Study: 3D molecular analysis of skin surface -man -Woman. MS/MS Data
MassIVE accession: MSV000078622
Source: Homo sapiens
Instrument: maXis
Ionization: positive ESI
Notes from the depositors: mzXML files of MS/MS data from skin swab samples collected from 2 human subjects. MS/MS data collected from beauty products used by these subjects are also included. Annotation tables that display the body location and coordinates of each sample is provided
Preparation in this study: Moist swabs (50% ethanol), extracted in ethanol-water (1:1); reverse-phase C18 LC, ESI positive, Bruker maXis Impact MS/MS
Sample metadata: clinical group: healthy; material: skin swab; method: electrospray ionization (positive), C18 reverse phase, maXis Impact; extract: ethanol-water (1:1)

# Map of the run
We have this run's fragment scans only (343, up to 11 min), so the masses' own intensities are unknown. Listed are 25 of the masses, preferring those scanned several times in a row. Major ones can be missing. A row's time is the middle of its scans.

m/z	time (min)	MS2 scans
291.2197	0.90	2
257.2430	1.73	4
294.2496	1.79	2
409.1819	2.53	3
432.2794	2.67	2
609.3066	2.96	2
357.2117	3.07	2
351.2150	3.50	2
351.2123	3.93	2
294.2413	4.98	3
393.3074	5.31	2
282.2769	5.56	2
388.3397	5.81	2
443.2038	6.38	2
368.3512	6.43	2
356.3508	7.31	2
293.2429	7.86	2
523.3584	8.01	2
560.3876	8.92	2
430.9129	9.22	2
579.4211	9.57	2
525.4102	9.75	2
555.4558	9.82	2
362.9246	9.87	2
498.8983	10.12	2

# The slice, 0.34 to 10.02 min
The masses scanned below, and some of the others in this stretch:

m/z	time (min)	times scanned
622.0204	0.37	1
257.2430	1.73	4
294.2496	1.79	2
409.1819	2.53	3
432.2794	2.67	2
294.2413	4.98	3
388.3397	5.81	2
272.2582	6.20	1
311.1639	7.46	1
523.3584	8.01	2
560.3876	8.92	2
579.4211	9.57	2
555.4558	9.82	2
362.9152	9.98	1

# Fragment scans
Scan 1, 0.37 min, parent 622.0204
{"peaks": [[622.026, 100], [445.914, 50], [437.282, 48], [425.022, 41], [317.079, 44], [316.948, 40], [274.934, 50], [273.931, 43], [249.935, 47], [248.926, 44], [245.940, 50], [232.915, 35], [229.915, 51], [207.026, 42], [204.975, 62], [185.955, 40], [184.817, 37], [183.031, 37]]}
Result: Likely inorganic or metal-containing ion.

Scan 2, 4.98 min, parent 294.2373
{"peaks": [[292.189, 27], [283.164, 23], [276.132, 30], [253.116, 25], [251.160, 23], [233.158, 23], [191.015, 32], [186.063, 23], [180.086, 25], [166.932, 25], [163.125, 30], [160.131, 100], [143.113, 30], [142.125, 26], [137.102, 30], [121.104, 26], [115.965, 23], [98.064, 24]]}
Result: Best ion formula, uncertain: C16H33NNaO2+. This ion alone may not settle the call. Some main peaks are unassigned, so the spectrum may be mixed.

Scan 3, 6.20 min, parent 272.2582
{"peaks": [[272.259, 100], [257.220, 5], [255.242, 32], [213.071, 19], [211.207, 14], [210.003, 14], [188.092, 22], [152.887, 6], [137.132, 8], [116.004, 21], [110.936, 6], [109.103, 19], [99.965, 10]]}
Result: Ion formula C16H34NO2+; adduct and structure open. This scan alone may not settle the call.

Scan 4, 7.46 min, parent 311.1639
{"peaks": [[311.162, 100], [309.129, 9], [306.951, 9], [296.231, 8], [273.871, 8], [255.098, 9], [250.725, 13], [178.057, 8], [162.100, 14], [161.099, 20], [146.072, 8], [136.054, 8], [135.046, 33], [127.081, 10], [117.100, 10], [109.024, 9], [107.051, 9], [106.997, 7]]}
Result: Tentatively Avobenzone, COc1ccc(C(=O)CC(=O)c2ccc(C(C)(C)C)cc2)cc1 (C20H22O3, [M+H]+).

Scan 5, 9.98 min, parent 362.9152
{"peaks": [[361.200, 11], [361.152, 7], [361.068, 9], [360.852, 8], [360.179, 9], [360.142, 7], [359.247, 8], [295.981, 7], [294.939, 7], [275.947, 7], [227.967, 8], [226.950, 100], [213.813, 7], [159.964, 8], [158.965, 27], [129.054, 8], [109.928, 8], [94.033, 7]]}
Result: Likely inorganic or metal-containing ion. This scan alone may not settle the call.

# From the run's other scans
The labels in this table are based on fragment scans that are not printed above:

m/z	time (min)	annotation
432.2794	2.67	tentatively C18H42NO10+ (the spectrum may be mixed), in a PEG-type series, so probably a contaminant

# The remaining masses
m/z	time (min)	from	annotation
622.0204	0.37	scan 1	probably an inorganic or metal-containing ion
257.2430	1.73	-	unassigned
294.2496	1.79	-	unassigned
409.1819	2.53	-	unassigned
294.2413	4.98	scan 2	tentatively C16H33NNaO2+ (the spectrum may be mixed)
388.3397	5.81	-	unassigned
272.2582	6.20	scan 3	probably C16H34NO2+
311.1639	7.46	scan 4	tentatively Avobenzone, C20H22O3 [M+H]+
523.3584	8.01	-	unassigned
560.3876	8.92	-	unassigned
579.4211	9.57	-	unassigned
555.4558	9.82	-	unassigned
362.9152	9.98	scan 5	probably an inorganic or metal-containing ion